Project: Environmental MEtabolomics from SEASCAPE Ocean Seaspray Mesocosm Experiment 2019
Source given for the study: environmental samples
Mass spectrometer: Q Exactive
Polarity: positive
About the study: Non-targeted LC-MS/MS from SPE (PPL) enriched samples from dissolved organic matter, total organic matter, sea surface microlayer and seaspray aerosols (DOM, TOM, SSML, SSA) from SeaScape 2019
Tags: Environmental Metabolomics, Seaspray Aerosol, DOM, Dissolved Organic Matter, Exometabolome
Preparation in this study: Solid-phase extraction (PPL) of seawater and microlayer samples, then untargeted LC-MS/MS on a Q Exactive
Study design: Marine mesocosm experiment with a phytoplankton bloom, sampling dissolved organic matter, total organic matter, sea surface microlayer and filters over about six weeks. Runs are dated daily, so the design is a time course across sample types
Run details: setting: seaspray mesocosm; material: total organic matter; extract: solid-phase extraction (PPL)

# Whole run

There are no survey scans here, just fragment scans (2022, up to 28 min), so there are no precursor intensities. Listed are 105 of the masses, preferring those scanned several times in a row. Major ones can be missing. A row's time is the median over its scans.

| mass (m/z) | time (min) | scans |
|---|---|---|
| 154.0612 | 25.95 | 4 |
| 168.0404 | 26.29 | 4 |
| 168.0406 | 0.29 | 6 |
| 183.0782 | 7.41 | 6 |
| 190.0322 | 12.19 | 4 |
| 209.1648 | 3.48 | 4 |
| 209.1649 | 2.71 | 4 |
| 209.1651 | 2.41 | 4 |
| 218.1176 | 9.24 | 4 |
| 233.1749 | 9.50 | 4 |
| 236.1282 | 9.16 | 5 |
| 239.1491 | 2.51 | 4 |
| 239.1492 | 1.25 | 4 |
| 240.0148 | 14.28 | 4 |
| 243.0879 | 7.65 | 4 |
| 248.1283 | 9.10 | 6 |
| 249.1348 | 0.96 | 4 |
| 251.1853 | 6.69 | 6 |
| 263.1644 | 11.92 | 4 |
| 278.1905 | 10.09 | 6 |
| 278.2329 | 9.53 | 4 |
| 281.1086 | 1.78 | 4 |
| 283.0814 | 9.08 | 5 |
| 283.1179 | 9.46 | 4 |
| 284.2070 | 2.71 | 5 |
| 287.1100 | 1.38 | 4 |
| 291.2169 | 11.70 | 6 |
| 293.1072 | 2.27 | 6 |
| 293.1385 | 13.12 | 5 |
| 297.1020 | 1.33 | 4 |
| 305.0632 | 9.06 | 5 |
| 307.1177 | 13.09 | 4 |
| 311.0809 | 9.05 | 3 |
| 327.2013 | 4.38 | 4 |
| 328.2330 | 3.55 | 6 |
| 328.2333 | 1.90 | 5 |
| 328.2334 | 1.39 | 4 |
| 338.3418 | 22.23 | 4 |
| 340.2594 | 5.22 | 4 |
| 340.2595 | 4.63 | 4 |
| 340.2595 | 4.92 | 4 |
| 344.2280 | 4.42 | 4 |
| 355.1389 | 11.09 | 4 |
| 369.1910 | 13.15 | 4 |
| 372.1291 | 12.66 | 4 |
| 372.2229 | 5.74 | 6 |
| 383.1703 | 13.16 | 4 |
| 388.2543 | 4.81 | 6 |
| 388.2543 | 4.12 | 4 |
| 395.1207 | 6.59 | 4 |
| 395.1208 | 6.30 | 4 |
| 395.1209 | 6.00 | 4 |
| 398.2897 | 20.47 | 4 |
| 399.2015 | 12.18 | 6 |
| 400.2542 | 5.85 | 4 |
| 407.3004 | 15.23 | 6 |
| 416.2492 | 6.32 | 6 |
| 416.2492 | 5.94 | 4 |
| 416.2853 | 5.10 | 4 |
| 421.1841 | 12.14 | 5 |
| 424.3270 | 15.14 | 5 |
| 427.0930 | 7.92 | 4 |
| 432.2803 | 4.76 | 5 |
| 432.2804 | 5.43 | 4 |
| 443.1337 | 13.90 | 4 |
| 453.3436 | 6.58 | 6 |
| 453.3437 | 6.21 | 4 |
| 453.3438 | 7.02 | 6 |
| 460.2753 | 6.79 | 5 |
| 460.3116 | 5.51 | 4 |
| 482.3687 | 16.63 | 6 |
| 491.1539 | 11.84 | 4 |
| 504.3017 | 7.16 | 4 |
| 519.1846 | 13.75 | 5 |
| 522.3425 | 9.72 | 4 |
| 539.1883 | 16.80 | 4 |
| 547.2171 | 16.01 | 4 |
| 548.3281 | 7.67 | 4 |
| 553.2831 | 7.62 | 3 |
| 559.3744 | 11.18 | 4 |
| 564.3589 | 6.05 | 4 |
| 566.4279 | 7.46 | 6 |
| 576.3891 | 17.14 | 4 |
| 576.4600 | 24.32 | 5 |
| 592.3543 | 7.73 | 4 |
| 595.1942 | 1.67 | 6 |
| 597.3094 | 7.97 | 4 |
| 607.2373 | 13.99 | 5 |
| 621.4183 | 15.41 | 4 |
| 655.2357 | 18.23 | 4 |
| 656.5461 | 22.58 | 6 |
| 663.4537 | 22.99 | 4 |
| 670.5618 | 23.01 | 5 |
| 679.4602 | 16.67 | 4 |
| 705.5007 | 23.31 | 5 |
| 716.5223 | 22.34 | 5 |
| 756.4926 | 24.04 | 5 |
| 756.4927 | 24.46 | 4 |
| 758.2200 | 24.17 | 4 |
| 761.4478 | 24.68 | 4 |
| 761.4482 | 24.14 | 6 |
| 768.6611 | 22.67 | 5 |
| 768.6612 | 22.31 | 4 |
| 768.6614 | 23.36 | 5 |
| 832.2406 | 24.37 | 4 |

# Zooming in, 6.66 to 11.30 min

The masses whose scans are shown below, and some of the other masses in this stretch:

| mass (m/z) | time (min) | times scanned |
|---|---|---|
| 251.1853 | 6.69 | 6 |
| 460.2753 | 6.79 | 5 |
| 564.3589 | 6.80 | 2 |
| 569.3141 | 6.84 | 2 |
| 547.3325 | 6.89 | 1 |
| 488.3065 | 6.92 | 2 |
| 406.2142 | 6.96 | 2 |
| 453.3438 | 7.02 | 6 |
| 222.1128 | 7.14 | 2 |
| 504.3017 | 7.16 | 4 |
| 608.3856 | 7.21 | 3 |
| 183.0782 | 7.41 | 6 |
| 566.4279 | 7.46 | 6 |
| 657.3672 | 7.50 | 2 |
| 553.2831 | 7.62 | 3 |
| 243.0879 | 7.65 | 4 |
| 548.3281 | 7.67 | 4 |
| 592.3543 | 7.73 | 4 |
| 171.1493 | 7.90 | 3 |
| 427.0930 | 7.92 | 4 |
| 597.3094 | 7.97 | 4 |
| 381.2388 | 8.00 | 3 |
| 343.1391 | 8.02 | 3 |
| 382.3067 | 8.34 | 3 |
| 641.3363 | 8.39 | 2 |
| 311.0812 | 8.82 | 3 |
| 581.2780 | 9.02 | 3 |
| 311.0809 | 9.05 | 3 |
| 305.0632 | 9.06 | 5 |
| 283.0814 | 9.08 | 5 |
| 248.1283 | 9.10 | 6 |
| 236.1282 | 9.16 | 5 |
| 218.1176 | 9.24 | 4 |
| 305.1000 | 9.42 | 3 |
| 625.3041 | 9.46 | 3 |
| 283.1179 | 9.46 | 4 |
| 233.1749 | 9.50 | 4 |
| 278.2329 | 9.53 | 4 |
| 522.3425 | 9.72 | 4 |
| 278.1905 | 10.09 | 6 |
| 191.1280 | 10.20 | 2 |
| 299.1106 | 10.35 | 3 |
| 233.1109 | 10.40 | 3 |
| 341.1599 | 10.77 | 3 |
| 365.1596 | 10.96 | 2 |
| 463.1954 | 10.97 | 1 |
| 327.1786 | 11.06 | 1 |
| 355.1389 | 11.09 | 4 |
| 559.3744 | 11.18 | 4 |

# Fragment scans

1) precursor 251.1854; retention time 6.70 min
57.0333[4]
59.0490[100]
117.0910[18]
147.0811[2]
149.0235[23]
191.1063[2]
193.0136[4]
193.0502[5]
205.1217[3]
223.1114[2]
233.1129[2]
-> Likely formula C12H26O5 ([M+H]+, ion C12H27O5+). Likely class: Organooxygen compounds.
Peaks: m/z 57.0333 C3H5O+ | m/z 59.0490 C3H7O+ | m/z 117.0910 C6H13O2+
Possible structures for C12H26O5 [M+H]+ (probability): Tetrapropylene glycol, CC(O)COC(C)COC(C)COC(C)CO, p=0.48 | CC(O)COCC(C)OC(C)COCC(C)O, p=0.07 | CC(O)COC(C)COCC(C)OCC(C)O, p=0.04 | 1-[2-[2-(2-hydroxypropoxy)propoxy]propoxy]propan-2-ol, CC(O)COCC(C)OCC(C)OCC(C)O, p=0.04 | none of these, p=0.37

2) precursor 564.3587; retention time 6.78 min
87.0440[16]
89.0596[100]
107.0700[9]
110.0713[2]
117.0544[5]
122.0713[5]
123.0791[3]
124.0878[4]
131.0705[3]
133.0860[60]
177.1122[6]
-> [M+NH4]+ of C24H50O13. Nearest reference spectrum dodecaethylene glycol, OCCOCCOCCOCCOCCOCCOCCOCCOCCOCCOCCOCCO; the fit is partial, so an isomer is as likely. Class: Organooxygen compounds.
Peaks: m/z 87.0440 C4H7O2+ | m/z 89.0596 C4H9O2+ | m/z 131.0705 C6H11O3+ | m/z 133.0860 C6H13O3+ | m/z 177.1122 C8H17O4+

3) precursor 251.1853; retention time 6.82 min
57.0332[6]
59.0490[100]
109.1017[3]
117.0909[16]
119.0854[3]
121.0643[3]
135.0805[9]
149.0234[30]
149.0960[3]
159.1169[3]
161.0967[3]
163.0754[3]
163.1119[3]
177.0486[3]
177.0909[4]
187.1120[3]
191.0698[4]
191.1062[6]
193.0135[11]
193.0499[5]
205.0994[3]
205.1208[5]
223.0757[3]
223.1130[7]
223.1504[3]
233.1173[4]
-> Likely formula C12H26O5 ([M+H]+, ion C12H27O5+). Likely class: Organooxygen compounds.
Peaks: m/z 57.0332 C3H5O+ | m/z 59.0490 C3H7O+ | m/z 117.0909 C6H13O2+ | m/z 135.0805 C9H11O+
Possible structures for C12H26O5 [M+H]+ (probability): Tetrapropylene glycol, CC(O)COC(C)COC(C)COC(C)CO, p=0.48 | CC(O)COCC(C)OC(C)COCC(C)O, p=0.07 | CC(O)COC(C)COCC(C)OCC(C)O, p=0.04 | 1-[2-[2-(2-hydroxypropoxy)propoxy]propoxy]propan-2-ol, CC(O)COCC(C)OCC(C)OCC(C)O, p=0.04 | none of these, p=0.37

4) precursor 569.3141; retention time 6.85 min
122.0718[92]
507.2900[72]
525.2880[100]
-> Appears at about the same time as scan 2, and together they fit one molecule, C24H50O13, as [M+NH4]+ there and [M+Na]+ here. [M+Na]+ of C24H50O13: dodecaethylene glycol, OCCOCCOCCOCCOCCOCCOCCOCCOCCOCCOCCOCCO. Likely class: Organooxygen compounds. Another ion of the same compound would help confirm this.
Peaks: m/z 122.0718 C8H10O+• | m/z 525.2880 C22H46NaO12+ (loss of C2H4O)

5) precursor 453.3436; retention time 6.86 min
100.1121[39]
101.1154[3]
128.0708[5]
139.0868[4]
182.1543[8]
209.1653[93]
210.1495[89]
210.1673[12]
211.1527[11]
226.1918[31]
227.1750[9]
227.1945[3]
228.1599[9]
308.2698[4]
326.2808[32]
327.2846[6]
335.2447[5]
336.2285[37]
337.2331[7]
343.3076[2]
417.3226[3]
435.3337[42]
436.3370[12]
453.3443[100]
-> Ion formula C24H45N4O4+; adduct and structure open. Likely class: Lactams.
Peaks: m/z 100.1121 C6H14N+ | m/z 128.0708 C6H10NO2+ | m/z 182.1543 C11H20NO+ | m/z 209.1653 C12H21N2O+ | m/z 210.1495 C12H20NO2+ | m/z 226.1918 C12H24N3O+ | m/z 227.1750 C12H23N2O2+ | m/z 228.1599 C12H22NO3+ | m/z 326.2808 C18H36N3O2+ | m/z 335.2447 C18H31N4O2+ | m/z 336.2285 C18H30N3O3+ | m/z 435.3337 C24H43N4O3+ (loss of H2O) | m/z 453.3443 C24H45N4O4+ (precursor)

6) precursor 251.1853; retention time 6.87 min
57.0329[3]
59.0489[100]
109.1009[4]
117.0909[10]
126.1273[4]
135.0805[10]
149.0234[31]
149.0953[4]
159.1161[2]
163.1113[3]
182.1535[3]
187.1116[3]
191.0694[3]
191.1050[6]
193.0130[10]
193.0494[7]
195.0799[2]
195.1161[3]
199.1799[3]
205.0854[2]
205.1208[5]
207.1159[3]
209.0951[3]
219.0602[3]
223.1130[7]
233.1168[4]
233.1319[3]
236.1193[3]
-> Likely formula C12H26O5 ([M+H]+, ion C12H27O5+). Likely class: Organooxygen compounds.
Peaks: m/z 59.0489 C3H7O+ | m/z 117.0909 C6H13O2+ | m/z 135.0805 C9H11O+ | m/z 149.0953 C10H13O+
Possible structures for C12H26O5 [M+H]+ (probability): Tetrapropylene glycol, CC(O)COC(C)COC(C)COC(C)CO, p=0.48 | CC(O)COCC(C)OC(C)COCC(C)O, p=0.07 | CC(O)COC(C)COCC(C)OCC(C)O, p=0.04 | 1-[2-[2-(2-hydroxypropoxy)propoxy]propoxy]propan-2-ol, CC(O)COCC(C)OCC(C)OCC(C)O, p=0.04 | none of these, p=0.37

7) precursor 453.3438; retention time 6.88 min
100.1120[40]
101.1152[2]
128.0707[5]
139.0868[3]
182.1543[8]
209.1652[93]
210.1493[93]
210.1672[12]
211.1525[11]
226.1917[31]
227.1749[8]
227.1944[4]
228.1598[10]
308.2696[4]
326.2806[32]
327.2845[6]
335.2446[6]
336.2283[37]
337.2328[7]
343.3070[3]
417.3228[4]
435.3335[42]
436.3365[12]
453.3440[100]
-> Ion formula C24H45N4O4+; adduct and structure open. Likely class: Lactams.
Peaks: m/z 100.1120 C6H14N+ | m/z 128.0707 C6H10NO2+ | m/z 182.1543 C11H20NO+ | m/z 209.1652 C12H21N2O+ | m/z 210.1493 C12H20NO2+ | m/z 226.1917 C12H24N3O+ | m/z 227.1749 C12H23N2O2+ | m/z 228.1598 C12H22NO3+ | m/z 308.2696 C18H34N3O+ | m/z 326.2806 C18H36N3O2+ | m/z 335.2446 C18H31N4O2+ | m/z 336.2283 C18H30N3O3+ | m/z 417.3228 C24H41N4O2+ (loss of 2 H2O) | m/z 435.3335 C24H43N4O3+ (loss of H2O) | m/z 453.3440 C24H45N4O4+ (precursor)

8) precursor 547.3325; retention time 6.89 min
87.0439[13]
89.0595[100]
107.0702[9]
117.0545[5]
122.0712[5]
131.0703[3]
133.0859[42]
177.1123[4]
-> Appears at about the same time as scan 4, and the two masses fit one molecule, C24H50O13, as [M+Na]+ there and [M+H]+ here. Likely dodecaethylene glycol, OCCOCCOCCOCCOCCOCCOCCOCCOCCOCCOCCOCCO (C24H50O13, [M+H]+). Likely class: Organooxygen compounds.
Peaks: m/z 87.0439 C4H7O2+ | m/z 89.0595 C4H9O2+ from *CCOCCO | m/z 107.0702 C4H11O3+ from *OCCOCCO | m/z 117.0545 C5H9O3+ | m/z 133.0859 C6H13O3+ from *CCOCCOCCO
Possible structures for C24H50O13 [M+H]+ (probability): dodecaethylene glycol, OCCOCCOCCOCCOCCOCCOCCOCCOCCOCCOCCOCCO, p=0.83 | none of these, p=0.17

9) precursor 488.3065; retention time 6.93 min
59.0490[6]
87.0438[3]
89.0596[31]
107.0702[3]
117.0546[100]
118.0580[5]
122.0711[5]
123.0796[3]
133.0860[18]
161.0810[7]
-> Likely formula C21H42O11 ([M+NH4]+, ion C21H46NO11+). Likely class: Carboxylic acids and derivatives.
Peaks: m/z 59.0490 C3H7O+ | m/z 89.0596 C4H9O2+ | m/z 117.0546 C5H9O3+ | m/z 133.0860 C6H13O3+ | m/z 161.0810 C7H13O4+
Possible structures for C21H42O11 [M+NH4]+ (probability): CCOCCOCCOCCOCCOCCOCCOCCOCCOCC(=O)OC, p=0.39 | CCOC(=O)CCOCCOCCOCCOCCOCCOCCOCCOCCO, p=0.25 | none of these, p=0.36

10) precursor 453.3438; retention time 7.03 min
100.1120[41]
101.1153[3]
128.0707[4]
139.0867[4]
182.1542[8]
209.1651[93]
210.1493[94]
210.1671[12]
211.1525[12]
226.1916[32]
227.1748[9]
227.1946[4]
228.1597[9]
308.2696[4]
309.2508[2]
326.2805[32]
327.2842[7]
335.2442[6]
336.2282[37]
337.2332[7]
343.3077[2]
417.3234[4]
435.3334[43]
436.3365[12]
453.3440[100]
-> Ion formula C24H45N4O4+; adduct and structure open. Likely class: Lactams.
Peaks: m/z 100.1120 C6H14N+ | m/z 128.0707 C6H10NO2+ | m/z 182.1542 C11H20NO+ | m/z 209.1651 C12H21N2O+ | m/z 210.1493 C12H20NO2+ | m/z 226.1916 C12H24N3O+ | m/z 227.1748 C12H23N2O2+ | m/z 228.1597 C12H22NO3+ | m/z 308.2696 C18H34N3O+ | m/z 326.2805 C18H36N3O2+ | m/z 335.2442 C18H31N4O2+ | m/z 336.2282 C18H30N3O3+ | m/z 417.3234 C24H41N4O2+ (loss of 2 H2O) | m/z 435.3334 C24H43N4O3+ (loss of H2O) | m/z 453.3440 C24H45N4O4+ (precursor)

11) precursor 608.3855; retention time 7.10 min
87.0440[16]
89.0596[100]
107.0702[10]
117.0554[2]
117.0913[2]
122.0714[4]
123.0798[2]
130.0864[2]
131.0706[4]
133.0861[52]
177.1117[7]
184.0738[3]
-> [M+NH4]+ of C26H54O14: HO-PEG13-OH, OCCOCCOCCOCCOCCOCCOCCOCCOCCOCCOCCOCCOCCO. Likely class: Organooxygen compounds.
Peaks: m/z 87.0440 C4H7O2+ | m/z 89.0596 C4H9O2+ from *CCOCCO | m/z 107.0702 C4H11O3+ from *OCCOCCO | m/z 131.0706 C6H11O3+ | m/z 133.0861 C6H13O3+ from *CCOCCOCCO | m/z 177.1117 C8H17O4+ from *CCOCCOCCOCCO
Possible structures for C26H54O14 [M+NH4]+ (probability): HO-PEG13-OH, OCCOCCOCCOCCOCCOCCOCCOCCOCCOCCOCCOCCOCCO, p=0.96 | none of these, p=0.04

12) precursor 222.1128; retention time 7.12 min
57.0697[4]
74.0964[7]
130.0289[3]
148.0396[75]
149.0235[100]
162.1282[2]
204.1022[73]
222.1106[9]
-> Likely formula C12H15NO3 ([M+H]+, ion C12H16NO3+). Likely class: Benzene and substituted derivatives.
Peaks: m/z 74.0964 C4H12N+ | m/z 148.0396 C8H6NO2+ (loss of C4H10O) | m/z 149.0235 C8H5O3+ (loss of C4H11N) | m/z 204.1022 C12H14NO2+ (loss of H2O) | m/z 222.1106 C12H16NO3+ (precursor)
Possible structures for C12H15NO3 [M+H]+ (probability): 2-(butylcarbamoyl)benzoic acid, CCCCNC(=O)c1ccccc1C(=O)O, p=0.12 | 2-(2-methylpropylcarbamoyl)benzoic acid, CC(C)CNC(=O)c1ccccc1C(=O)O, p=0.09 | none of these, p=0.79

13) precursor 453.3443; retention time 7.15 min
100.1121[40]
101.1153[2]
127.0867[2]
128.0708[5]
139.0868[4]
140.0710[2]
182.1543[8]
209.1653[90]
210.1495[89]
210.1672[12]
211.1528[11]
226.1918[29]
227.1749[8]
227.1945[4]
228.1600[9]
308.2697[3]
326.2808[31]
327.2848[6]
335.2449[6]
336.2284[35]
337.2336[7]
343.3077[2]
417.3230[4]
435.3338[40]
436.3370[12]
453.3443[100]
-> Ion formula C24H45N4O4+; adduct and structure open. Likely class: Lactams.
Peaks: m/z 100.1121 C6H14N+ | m/z 128.0708 C6H10NO2+ | m/z 182.1543 C11H20NO+ | m/z 209.1653 C12H21N2O+ | m/z 210.1495 C12H20NO2+ | m/z 226.1918 C12H24N3O+ | m/z 227.1749 C12H23N2O2+ | m/z 228.1600 C12H22NO3+ | m/z 326.2808 C18H36N3O2+ | m/z 335.2449 C18H31N4O2+ | m/z 336.2284 C18H30N3O3+ | m/z 417.3230 C24H41N4O2+ (loss of 2 H2O) | m/z 435.3338 C24H43N4O3+ (loss of H2O) | m/z 453.3443 C24H45N4O4+ (precursor)

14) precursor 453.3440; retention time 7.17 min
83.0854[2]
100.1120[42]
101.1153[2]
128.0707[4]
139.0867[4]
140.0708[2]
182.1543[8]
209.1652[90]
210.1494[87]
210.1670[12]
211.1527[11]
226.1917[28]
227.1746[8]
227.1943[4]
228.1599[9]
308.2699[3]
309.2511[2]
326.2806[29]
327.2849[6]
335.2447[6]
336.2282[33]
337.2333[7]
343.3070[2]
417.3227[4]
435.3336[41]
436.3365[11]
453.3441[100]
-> Ion formula C24H45N4O4+; adduct and structure open. Likely class: Lactams.
Peaks: m/z 100.1120 C6H14N+ | m/z 128.0707 C6H10NO2+ | m/z 139.0867 C7H11N2O+ | m/z 182.1543 C11H20NO+ | m/z 209.1652 C12H21N2O+ | m/z 210.1494 C12H20NO2+ | m/z 226.1917 C12H24N3O+ | m/z 227.1746 C12H23N2O2+ | m/z 228.1599 C12H22NO3+ | m/z 326.2806 C18H36N3O2+ | m/z 335.2447 C18H31N4O2+ | m/z 336.2282 C18H30N3O3+ | m/z 417.3227 C24H41N4O2+ (loss of 2 H2O) | m/z 435.3336 C24H43N4O3+ (loss of H2O) | m/z 453.3441 C24H45N4O4+ (precursor)

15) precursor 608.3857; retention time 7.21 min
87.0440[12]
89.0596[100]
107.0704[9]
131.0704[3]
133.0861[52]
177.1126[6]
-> Tentative: HO-PEG13-OH (C26H54O14, [M+NH4]+), OCCOCCOCCOCCOCCOCCOCCOCCOCCOCCOCCOCCOCCO, or a close isomer.
Peaks: m/z 87.0440 C4H7O2+ | m/z 89.0596 C4H9O2+ | m/z 133.0861 C6H13O3+ | m/z 177.1126 C8H17O4+

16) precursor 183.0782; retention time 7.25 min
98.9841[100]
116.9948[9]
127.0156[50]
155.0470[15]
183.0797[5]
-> [M+H]+ of C6H15O4P: Triethyl phosphate, CCOP(=O)(OCC)OCC. Likely class: Organic phosphoric acids and derivatives.
Peaks: m/z 98.9841 H4O4P+ (loss of C6H12) | m/z 127.0156 C2H8O4P+ (loss of C4H8) | m/z 155.0470 C4H12O4P+ (loss of C2H4) | m/z 183.0797 C6H16O4P+ (precursor)
Possible structures for C6H15O4P [M+H]+ (probability): Triethyl phosphate, CCOP(=O)(OCC)OCC, p=0.98 | none of these, p=0.02

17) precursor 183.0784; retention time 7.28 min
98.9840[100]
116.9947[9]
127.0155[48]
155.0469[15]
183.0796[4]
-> [M+H]+ of C6H15O4P: Triethyl phosphate, CCOP(=O)(OCC)OCC. Likely class: Organic phosphoric acids and derivatives.
Peaks: m/z 98.9840 H4O4P+ (loss of C6H12) | m/z 127.0155 C2H8O4P+ (loss of C4H8) | m/z 155.0469 C4H12O4P+ (loss of C2H4) | m/z 183.0796 C6H16O4P+ (precursor)
Possible structures for C6H15O4P [M+H]+ (probability): Triethyl phosphate, CCOP(=O)(OCC)OCC, p=0.98 | none of these, p=0.02

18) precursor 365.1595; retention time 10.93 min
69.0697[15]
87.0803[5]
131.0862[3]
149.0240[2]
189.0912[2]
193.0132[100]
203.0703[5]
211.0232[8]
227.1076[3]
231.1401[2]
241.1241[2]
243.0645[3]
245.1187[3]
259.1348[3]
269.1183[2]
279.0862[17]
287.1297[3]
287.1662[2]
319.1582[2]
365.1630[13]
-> Best ion formula, uncertain: C19H25O7+.
Peaks: m/z 69.0697 C5H9+ | m/z 87.0803 C5H11O+ | m/z 193.0132 C9H5O5+ | m/z 203.0703 C12H11O3+ | m/z 211.0232 C9H7O6+ | m/z 279.0862 C14H15O6+ (loss of C5H10O) | m/z 365.1630 C19H25O7+ (precursor)

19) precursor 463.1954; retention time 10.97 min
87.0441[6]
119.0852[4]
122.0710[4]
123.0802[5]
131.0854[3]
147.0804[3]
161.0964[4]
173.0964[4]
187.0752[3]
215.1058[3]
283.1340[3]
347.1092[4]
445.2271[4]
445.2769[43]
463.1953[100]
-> Small ions: 131.0854 C10H11+, 123.0802 C8H11O+, 122.0710 C6H8N3+, 119.0852 C9H11+, 87.0441 C4H7O2+.

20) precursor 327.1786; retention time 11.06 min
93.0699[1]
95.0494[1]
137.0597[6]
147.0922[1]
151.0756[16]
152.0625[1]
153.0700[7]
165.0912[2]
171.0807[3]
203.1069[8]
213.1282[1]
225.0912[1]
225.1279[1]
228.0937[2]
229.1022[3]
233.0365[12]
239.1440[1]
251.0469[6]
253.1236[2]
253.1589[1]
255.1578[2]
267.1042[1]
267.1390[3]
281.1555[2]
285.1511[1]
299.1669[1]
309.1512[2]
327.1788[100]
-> Small ions: 165.0912 C10H13O2+, 151.0756 C9H11O2+, 137.0597 C8H9O2+, 95.0494 C6H7O+, 93.0699 C7H9+.

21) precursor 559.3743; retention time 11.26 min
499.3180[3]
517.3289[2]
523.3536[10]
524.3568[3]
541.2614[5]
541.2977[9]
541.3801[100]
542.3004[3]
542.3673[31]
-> Best ion formula, uncertain: C32H51N2O6+. A better scan would help confirm this.

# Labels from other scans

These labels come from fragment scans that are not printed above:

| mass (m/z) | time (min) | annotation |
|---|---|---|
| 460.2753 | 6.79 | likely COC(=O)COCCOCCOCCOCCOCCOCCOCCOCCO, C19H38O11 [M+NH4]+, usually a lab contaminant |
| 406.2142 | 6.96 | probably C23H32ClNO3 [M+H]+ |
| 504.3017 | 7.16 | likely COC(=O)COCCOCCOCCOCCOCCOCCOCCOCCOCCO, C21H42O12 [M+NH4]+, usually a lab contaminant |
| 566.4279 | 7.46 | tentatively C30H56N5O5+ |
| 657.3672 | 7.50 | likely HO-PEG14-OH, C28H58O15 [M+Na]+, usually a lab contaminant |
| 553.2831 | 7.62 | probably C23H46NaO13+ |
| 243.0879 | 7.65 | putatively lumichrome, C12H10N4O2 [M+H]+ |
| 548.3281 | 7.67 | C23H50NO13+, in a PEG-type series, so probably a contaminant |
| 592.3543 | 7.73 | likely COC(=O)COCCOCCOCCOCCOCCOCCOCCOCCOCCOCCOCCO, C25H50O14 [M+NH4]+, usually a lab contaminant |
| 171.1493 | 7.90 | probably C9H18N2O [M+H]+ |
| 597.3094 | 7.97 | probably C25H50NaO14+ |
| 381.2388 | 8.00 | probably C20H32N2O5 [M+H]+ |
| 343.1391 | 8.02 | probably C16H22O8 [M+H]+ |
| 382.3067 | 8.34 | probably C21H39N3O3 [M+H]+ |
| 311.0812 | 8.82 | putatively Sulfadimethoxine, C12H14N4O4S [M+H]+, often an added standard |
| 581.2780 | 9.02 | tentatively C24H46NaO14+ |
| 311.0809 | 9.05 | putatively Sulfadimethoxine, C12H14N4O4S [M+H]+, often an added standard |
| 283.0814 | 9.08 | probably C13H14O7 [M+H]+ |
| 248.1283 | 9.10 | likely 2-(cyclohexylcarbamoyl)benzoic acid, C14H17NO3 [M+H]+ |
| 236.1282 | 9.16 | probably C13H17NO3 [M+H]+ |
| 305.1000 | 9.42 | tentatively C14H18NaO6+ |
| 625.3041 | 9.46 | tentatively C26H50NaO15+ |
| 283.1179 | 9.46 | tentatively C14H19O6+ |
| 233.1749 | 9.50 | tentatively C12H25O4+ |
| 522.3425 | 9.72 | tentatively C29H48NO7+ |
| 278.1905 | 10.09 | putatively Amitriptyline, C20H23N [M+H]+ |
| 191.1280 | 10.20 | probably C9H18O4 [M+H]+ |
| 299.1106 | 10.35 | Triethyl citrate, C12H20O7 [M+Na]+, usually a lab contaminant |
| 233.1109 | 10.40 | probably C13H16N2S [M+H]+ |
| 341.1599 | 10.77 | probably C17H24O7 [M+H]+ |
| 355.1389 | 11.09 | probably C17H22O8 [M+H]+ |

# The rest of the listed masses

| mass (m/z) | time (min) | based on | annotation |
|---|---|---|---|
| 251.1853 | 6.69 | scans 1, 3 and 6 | probably C12H26O5 [M+H]+ |
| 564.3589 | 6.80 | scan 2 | tentatively dodecaethylene glycol or an isomer, C24H50O13 [M+NH4]+, usually a lab contaminant |
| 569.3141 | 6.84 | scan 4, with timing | probably [M+Na]+ of the molecule that gives 547.3325 (likely dodecaethylene glycol), usually a lab contaminant |
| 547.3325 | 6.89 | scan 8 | likely dodecaethylene glycol, C24H50O13 [M+H]+, usually a lab contaminant |
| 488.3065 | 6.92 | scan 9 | probably C21H42O11 [M+NH4]+, in a PEG-type series, so probably a contaminant |
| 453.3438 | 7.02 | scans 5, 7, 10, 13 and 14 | C24H45N4O4+ |
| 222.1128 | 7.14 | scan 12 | probably C12H15NO3 [M+H]+ |
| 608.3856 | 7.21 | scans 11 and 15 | HO-PEG13-OH, C26H54O14 [M+NH4]+, usually a lab contaminant |
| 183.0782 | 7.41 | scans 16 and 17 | Triethyl phosphate, C6H15O4P [M+H]+, usually a lab contaminant |
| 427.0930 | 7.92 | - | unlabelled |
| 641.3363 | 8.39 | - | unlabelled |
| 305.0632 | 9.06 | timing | probably [M+Na]+ of the molecule that gives 283.0814 (C13H14O7) |
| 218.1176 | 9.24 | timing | probably [M+H-H2O]+ of the molecule that gives 236.1282 (C13H17NO3) |
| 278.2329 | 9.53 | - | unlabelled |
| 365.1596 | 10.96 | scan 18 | tentatively C19H25O7+ |
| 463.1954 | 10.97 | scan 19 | unlabelled |
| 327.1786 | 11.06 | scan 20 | unlabelled |
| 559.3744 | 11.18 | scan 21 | tentatively C32H51N2O6+ |

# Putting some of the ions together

- At 6.89 min, 2 masses probably come from one molecule, likely dodecaethylene glycol (C24H50O13), usually a lab contaminant: 547.3325 [M+H]+ and 569.3141 [M+Na]+.
- At 9.08 min, 2 masses probably come from one molecule, C13H14O7: 283.0814 [M+H]+ and 305.0632 [M+Na]+.
- At 9.16 min, 2 masses probably come from one molecule, C13H17NO3: 236.1282 [M+H]+ and 218.1176 [M+H-H2O]+.